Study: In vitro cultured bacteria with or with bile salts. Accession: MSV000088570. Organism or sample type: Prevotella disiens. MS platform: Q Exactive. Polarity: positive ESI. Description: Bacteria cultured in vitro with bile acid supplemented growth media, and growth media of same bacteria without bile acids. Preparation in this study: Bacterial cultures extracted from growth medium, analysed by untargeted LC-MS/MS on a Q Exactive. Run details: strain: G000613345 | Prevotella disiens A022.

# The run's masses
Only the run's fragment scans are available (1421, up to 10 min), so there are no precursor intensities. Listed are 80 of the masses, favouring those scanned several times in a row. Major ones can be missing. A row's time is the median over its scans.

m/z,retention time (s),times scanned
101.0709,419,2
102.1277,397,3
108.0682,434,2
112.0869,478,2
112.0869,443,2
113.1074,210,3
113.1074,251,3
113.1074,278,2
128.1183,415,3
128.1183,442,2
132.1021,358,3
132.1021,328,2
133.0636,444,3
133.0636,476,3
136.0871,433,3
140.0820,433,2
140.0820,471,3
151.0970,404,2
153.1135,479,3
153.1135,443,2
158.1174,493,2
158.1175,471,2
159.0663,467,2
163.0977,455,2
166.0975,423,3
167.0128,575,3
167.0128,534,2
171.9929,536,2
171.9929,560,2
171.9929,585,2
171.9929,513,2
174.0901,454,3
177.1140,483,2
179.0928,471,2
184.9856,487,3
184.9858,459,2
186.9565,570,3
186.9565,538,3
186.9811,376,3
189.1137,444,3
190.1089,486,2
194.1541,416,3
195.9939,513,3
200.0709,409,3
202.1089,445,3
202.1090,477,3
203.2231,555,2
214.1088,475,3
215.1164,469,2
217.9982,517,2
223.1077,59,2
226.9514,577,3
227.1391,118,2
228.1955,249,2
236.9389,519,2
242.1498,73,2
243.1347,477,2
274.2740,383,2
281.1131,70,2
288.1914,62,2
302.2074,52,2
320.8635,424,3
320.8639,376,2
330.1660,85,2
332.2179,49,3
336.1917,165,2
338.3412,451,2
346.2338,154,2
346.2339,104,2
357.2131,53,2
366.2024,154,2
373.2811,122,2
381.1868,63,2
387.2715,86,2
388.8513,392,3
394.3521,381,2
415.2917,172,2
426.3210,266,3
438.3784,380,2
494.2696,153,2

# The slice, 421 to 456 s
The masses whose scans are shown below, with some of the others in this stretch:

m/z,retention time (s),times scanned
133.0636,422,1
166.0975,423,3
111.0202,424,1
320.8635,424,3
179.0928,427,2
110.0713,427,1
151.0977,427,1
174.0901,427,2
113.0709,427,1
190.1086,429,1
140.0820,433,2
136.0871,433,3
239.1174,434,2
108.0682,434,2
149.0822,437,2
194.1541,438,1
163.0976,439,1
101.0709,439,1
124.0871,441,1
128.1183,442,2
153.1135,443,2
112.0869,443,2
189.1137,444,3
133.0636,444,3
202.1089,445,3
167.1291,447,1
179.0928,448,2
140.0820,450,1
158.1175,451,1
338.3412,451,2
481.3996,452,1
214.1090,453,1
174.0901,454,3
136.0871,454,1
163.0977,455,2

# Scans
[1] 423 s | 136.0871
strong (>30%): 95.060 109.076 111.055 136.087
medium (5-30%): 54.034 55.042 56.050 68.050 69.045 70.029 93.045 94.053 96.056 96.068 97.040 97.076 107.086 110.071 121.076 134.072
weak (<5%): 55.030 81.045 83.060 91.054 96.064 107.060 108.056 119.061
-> The ion is C7H10N3+.
Peak assignments: 54.034 = C3H4N+; 55.030 = C2H3N2+; 56.050 = C3H6N+; 68.050 = C4H6N+; 69.045 = C3H5N2+; 81.045 = C4H5N2+; 83.060 = C4H7N2+; 93.045 = C5H5N2+; 94.053 = C5H6N2+•; 95.060 = C5H7N2+; 96.056 = C4H6N3+; 97.076 = C5H9N2+; 107.060 = C6H7N2+; 108.056 = C5H6N3+; 109.076 = C6H9N2+; 110.071 = C5H8N3+; 119.061 = C7H7N2+; 136.087 = C7H10N3+ precursor

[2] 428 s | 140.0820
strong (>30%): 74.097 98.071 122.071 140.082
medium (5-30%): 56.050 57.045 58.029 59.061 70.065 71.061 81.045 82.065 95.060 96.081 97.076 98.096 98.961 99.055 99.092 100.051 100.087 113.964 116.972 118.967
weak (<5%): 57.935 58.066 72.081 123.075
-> Likely formula C6H9N3O ([M+H]+, ion C6H10N3O+).
Peak assignments: 56.050 = C3H6N+; 57.045 = C2H5N2+; 58.029 = C2H4NO+; 58.066 = C3H8N+; 59.061 = C2H7N2+; 70.065 = C4H8N+; 71.061 = C3H7N2+; 72.081 = C4H10N+; 81.045 = C4H5N2+; 82.065 = C5H8N+; 95.060 = C5H7N2+; 97.076 = C5H9N2+; 98.071 = C4H8N3+; 99.055 = C4H7N2O+; 100.051 = C3H6N3O+; 122.071 = C6H8N3+; 140.082 = C6H10N3O+ precursor

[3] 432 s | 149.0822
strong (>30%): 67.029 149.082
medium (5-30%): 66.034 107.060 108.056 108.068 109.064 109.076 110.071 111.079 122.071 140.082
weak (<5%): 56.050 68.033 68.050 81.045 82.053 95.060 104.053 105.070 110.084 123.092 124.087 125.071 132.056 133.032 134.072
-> The ion is C7H9N4+.
Peak assignments: 66.034 = C4H4N+; 67.029 = C3H3N2+; 68.050 = C4H6N+; 81.045 = C4H5N2+; 107.060 = C6H7N2+; 108.056 = C5H6N3+; 108.068 = C6H8N2+•; 109.076 = C6H9N2+; 110.071 = C5H8N3+; 122.071 = C6H8N3+; 149.082 = C7H9N4+ precursor

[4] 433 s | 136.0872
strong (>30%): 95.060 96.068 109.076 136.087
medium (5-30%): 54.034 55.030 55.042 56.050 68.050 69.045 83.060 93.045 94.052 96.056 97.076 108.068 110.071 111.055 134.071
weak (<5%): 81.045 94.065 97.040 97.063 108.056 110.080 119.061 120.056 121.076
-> The ion is C7H10N3+.
Peak assignments: 54.034 = C3H4N+; 55.030 = C2H3N2+; 56.050 = C3H6N+; 68.050 = C4H6N+; 69.045 = C3H5N2+; 81.045 = C4H5N2+; 83.060 = C4H7N2+; 93.045 = C5H5N2+; 94.052 = C5H6N2+•; 94.065 = C6H8N+; 95.060 = C5H7N2+; 96.056 = C4H6N3+; 97.076 = C5H9N2+; 108.056 = C5H6N3+; 108.068 = C6H8N2+•; 109.076 = C6H9N2+; 110.071 = C5H8N3+; 119.061 = C7H7N2+; 120.056 = C6H6N3+; 136.087 = C7H10N3+ precursor

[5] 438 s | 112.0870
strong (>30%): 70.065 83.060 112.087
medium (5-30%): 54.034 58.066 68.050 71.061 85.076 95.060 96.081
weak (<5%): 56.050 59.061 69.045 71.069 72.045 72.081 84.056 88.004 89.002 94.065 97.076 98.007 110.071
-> The ion is C5H10N3+.
Peak assignments: 54.034 = C3H4N+; 56.050 = C3H6N+; 58.066 = C3H8N+; 68.050 = C4H6N+; 69.045 = C3H5N2+; 70.065 = C4H8N+; 71.061 = C3H7N2+; 72.081 = C4H10N+; 83.060 = C4H7N2+; 85.076 = C4H9N2+; 95.060 = C5H7N2+; 112.087 = C5H10N3+ precursor

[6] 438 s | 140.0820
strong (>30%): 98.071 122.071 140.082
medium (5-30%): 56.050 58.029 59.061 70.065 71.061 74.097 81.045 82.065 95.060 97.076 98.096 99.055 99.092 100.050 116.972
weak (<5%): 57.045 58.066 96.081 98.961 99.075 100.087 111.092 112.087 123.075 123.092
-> Likely formula C6H9N3O ([M+H]+, ion C6H10N3O+).
Peak assignments: 56.050 = C3H6N+; 57.045 = C2H5N2+; 58.029 = C2H4NO+; 58.066 = C3H8N+; 59.061 = C2H7N2+; 70.065 = C4H8N+; 71.061 = C3H7N2+; 81.045 = C4H5N2+; 82.065 = C5H8N+; 95.060 = C5H7N2+; 97.076 = C5H9N2+; 98.071 = C4H8N3+; 99.055 = C4H7N2O+; 100.050 = C3H6N3O+; 122.071 = C6H8N3+; 140.082 = C6H10N3O+ precursor

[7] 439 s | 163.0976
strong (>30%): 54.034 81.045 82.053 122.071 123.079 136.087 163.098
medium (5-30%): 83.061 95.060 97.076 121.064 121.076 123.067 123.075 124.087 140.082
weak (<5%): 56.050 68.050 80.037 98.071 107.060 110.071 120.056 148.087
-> The ion is C8H11N4+.
Peak assignments: 54.034 = C3H4N+; 68.050 = C4H6N+; 81.045 = C4H5N2+; 83.061 = C4H7N2+; 95.060 = C5H7N2+; 97.076 = C5H9N2+; 98.071 = C4H8N3+; 120.056 = C6H6N3+; 121.064 = C6H7N3+•; 121.076 = C7H9N2+; 122.071 = C6H8N3+; 123.067 = C5H7N4+; 123.079 = C6H9N3+•; 124.087 = C6H10N3+; 136.087 = C7H10N3+; 163.098 = C8H11N4+ precursor

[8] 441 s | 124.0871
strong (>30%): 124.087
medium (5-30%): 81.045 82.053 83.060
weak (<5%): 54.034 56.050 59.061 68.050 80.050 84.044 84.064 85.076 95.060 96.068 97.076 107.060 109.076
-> The ion is C6H10N3+.
Peak assignments: 54.034 = C3H4N+; 56.050 = C3H6N+; 59.061 = C2H7N2+; 68.050 = C4H6N+; 81.045 = C4H5N2+; 83.060 = C4H7N2+; 85.076 = C4H9N2+; 95.060 = C5H7N2+; 97.076 = C5H9N2+; 107.060 = C6H7N2+; 124.087 = C6H10N3+ precursor

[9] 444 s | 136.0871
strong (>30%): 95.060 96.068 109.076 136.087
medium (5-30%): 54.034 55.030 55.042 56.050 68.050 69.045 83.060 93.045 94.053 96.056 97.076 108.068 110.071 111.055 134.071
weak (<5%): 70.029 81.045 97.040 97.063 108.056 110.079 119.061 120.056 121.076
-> The ion is C7H10N3+.
Peak assignments: 54.034 = C3H4N+; 55.030 = C2H3N2+; 56.050 = C3H6N+; 68.050 = C4H6N+; 69.045 = C3H5N2+; 81.045 = C4H5N2+; 83.060 = C4H7N2+; 93.045 = C5H5N2+; 94.053 = C5H6N2+•; 95.060 = C5H7N2+; 96.056 = C4H6N3+; 97.076 = C5H9N2+; 108.056 = C5H6N3+; 108.068 = C6H8N2+•; 109.076 = C6H9N2+; 110.071 = C5H8N3+; 119.061 = C7H7N2+; 120.056 = C6H6N3+; 136.087 = C7H10N3+ precursor

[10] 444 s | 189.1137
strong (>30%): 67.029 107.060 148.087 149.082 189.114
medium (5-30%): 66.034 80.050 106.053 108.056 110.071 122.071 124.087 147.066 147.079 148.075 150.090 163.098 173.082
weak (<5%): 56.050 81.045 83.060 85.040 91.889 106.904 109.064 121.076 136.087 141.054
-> Tentative composition C10H13N4+.
Peak assignments: 56.050 = C3H6N+; 66.034 = C4H4N+; 67.029 = C3H3N2+; 80.050 = C5H6N+; 81.045 = C4H5N2+; 83.060 = C4H7N2+; 107.060 = C6H7N2+; 108.056 = C5H6N3+; 110.071 = C5H8N3+; 121.076 = C7H9N2+; 122.071 = C6H8N3+; 124.087 = C6H10N3+; 136.087 = C7H10N3+; 147.066 = C7H7N4+; 148.075 = C7H8N4+•; 148.087 = C8H10N3+; 149.082 = C7H9N4+; 163.098 = C8H11N4+; 173.082 = C9H9N4+; 189.114 = C10H13N4+ precursor

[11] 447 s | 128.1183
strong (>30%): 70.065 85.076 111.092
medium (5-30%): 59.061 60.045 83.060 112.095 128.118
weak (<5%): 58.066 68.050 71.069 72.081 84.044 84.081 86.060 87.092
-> The ion is C6H14N3+.
Peak assignments: 59.061 = C2H7N2+; 70.065 = C4H8N+; 83.060 = C4H7N2+; 85.076 = C4H9N2+; 111.092 = C6H11N2+; 128.118 = C6H14N3+ precursor
Chance of each structure for C6H13N3 [M+H]+: 2-(2-methyl-4,5-dihydroimidazol-1-yl)ethanamine, CC1=NCCN1CCN: 10%; not listed: 90%

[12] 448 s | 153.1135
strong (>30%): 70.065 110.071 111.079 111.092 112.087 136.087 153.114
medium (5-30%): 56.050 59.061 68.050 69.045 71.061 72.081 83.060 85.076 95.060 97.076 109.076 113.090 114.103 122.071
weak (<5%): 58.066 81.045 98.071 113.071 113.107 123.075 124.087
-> The ion is C7H13N4+.
Peak assignments: 56.050 = C3H6N+; 58.066 = C3H8N+; 59.061 = C2H7N2+; 68.050 = C4H6N+; 69.045 = C3H5N2+; 70.065 = C4H8N+; 71.061 = C3H7N2+; 72.081 = C4H10N+; 83.060 = C4H7N2+; 85.076 = C4H9N2+; 95.060 = C5H7N2+; 97.076 = C5H9N2+; 98.071 = C4H8N3+; 109.076 = C6H9N2+; 110.071 = C5H8N3+; 111.092 = C6H11N2+; 112.087 = C5H10N3+; 113.107 = C6H13N2+; 114.103 = C5H12N3+; 122.071 = C6H8N3+; 136.087 = C7H10N3+; 153.114 = C7H13N4+ precursor

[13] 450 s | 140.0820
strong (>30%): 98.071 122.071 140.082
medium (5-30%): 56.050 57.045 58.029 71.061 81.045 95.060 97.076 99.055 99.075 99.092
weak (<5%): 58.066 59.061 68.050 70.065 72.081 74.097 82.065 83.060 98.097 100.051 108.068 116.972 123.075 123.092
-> Likely formula C6H9N3O ([M+H]+, ion C6H10N3O+).
Peak assignments: 56.050 = C3H6N+; 57.045 = C2H5N2+; 58.029 = C2H4NO+; 59.061 = C2H7N2+; 70.065 = C4H8N+; 71.061 = C3H7N2+; 81.045 = C4H5N2+; 95.060 = C5H7N2+; 97.076 = C5H9N2+; 98.071 = C4H8N3+; 99.055 = C4H7N2O+; 100.051 = C3H6N3O+; 122.071 = C6H8N3+; 140.082 = C6H10N3O+ precursor

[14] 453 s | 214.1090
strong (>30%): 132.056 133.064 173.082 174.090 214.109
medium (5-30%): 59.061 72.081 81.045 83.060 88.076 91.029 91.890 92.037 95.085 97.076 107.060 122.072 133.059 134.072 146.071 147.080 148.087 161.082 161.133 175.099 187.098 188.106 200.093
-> The ion is C11H12N5+.
Peak assignments: 59.061 = C2H7N2+; 81.045 = C4H5N2+; 83.060 = C4H7N2+; 91.029 = C5H3N2+; 97.076 = C5H9N2+; 107.060 = C6H7N2+; 122.072 = C6H8N3+; 132.056 = C7H6N3+; 133.064 = C7H7N3+•; 134.072 = C7H8N3+; 146.071 = C8H8N3+; 148.087 = C8H10N3+; 161.082 = C8H9N4+; 173.082 = C9H9N4+; 174.090 = C9H10N4+•; 175.099 = C9H11N4+; 187.098 = C10H11N4+; 188.106 = C10H12N4+•; 200.093 = C10H10N5+; 214.109 = C11H12N5+ precursor

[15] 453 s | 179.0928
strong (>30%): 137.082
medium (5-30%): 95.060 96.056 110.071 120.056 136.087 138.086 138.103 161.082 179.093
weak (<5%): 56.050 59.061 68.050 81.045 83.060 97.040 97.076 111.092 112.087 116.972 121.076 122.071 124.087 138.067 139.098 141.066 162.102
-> The ion is C8H11N4O+.
Peak assignments: 68.050 = C4H6N+; 95.060 = C5H7N2+; 96.056 = C4H6N3+; 97.076 = C5H9N2+; 110.071 = C5H8N3+; 120.056 = C6H6N3+; 122.071 = C6H8N3+; 136.087 = C7H10N3+; 137.082 = C6H9N4+; 161.082 = C8H9N4+; 179.093 = C8H11N4O+ precursor

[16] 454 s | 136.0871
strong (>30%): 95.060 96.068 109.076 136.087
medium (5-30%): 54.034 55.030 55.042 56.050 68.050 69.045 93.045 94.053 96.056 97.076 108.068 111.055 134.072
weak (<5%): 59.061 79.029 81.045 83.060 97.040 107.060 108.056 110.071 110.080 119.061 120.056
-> The ion is C7H10N3+.
Peak assignments: 54.034 = C3H4N+; 55.030 = C2H3N2+; 56.050 = C3H6N+; 59.061 = C2H7N2+; 68.050 = C4H6N+; 69.045 = C3H5N2+; 79.029 = C4H3N2+; 81.045 = C4H5N2+; 83.060 = C4H7N2+; 93.045 = C5H5N2+; 94.053 = C5H6N2+•; 95.060 = C5H7N2+; 96.056 = C4H6N3+; 97.076 = C5H9N2+; 107.060 = C6H7N2+; 108.056 = C5H6N3+; 108.068 = C6H8N2+•; 109.076 = C6H9N2+; 110.071 = C5H8N3+; 119.061 = C7H7N2+; 120.056 = C6H6N3+; 136.087 = C7H10N3+ precursor

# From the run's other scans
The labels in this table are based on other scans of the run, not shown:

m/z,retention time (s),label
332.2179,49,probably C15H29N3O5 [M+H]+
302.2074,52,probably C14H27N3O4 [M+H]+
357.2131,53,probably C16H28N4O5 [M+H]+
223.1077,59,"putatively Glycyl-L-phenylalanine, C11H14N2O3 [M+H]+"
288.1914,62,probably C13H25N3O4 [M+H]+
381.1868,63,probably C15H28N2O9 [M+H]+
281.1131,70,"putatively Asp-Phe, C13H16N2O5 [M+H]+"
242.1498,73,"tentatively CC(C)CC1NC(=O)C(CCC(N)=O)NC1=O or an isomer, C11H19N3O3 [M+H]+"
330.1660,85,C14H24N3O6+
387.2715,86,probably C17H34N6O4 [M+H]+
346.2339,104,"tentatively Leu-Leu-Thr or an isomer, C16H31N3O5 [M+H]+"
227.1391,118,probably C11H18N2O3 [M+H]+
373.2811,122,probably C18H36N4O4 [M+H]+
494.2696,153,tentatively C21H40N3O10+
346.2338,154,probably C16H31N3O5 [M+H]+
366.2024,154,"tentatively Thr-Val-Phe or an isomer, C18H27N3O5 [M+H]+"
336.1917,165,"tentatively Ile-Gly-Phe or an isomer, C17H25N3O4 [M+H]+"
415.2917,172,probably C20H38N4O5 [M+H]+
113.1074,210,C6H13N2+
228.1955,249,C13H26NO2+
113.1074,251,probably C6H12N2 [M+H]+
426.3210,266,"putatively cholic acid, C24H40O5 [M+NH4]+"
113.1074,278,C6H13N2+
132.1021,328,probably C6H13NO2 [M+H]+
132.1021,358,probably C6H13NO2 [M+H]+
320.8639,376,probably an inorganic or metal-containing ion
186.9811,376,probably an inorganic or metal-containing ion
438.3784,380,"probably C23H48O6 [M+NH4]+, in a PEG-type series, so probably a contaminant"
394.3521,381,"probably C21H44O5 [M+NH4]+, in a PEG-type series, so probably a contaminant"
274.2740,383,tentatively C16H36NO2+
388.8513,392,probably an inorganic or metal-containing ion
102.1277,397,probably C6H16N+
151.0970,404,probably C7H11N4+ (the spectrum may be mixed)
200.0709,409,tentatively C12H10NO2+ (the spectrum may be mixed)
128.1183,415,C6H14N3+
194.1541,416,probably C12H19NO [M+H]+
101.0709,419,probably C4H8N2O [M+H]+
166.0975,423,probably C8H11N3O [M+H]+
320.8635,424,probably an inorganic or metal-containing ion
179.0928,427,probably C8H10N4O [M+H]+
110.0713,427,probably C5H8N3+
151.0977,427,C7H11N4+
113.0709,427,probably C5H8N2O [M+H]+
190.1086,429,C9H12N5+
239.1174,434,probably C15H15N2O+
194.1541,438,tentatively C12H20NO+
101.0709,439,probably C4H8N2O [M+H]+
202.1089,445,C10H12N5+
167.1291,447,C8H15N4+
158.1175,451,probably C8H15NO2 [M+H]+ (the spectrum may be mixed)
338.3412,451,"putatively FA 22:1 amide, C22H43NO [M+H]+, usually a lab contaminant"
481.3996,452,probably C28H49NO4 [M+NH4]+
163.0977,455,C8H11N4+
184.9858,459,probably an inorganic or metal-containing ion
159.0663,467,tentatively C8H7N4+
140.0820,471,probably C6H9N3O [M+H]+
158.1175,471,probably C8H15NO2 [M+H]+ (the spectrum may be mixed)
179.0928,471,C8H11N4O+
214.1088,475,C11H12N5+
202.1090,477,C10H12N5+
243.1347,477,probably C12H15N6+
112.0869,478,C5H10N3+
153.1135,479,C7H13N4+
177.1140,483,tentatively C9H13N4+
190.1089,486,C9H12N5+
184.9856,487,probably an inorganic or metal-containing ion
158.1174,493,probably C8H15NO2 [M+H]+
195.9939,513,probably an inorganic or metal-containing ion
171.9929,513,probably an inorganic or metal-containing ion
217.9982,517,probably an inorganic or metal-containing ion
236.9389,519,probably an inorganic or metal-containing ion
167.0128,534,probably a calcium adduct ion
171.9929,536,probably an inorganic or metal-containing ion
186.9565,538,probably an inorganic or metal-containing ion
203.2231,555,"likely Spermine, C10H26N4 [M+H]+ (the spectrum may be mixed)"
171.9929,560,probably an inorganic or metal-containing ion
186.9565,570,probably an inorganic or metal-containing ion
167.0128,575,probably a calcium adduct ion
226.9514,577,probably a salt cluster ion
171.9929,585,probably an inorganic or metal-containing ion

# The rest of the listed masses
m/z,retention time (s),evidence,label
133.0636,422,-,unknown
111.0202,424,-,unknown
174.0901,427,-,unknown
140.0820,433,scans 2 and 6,probably C6H9N3O [M+H]+
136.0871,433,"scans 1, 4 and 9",C7H10N3+
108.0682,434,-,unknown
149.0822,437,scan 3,C7H9N4+
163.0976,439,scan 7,C8H11N4+
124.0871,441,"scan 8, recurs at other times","C6H10N3+ (perhaps background, or a peak's tail)"
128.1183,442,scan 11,C6H14N3+
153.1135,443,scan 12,C7H13N4+
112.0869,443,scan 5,C5H10N3+
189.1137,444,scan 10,tentatively C10H13N4+
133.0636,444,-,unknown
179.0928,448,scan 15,C8H11N4O+
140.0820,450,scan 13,probably C6H9N3O [M+H]+
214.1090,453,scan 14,C11H12N5+
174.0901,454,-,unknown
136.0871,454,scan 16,C7H10N3+
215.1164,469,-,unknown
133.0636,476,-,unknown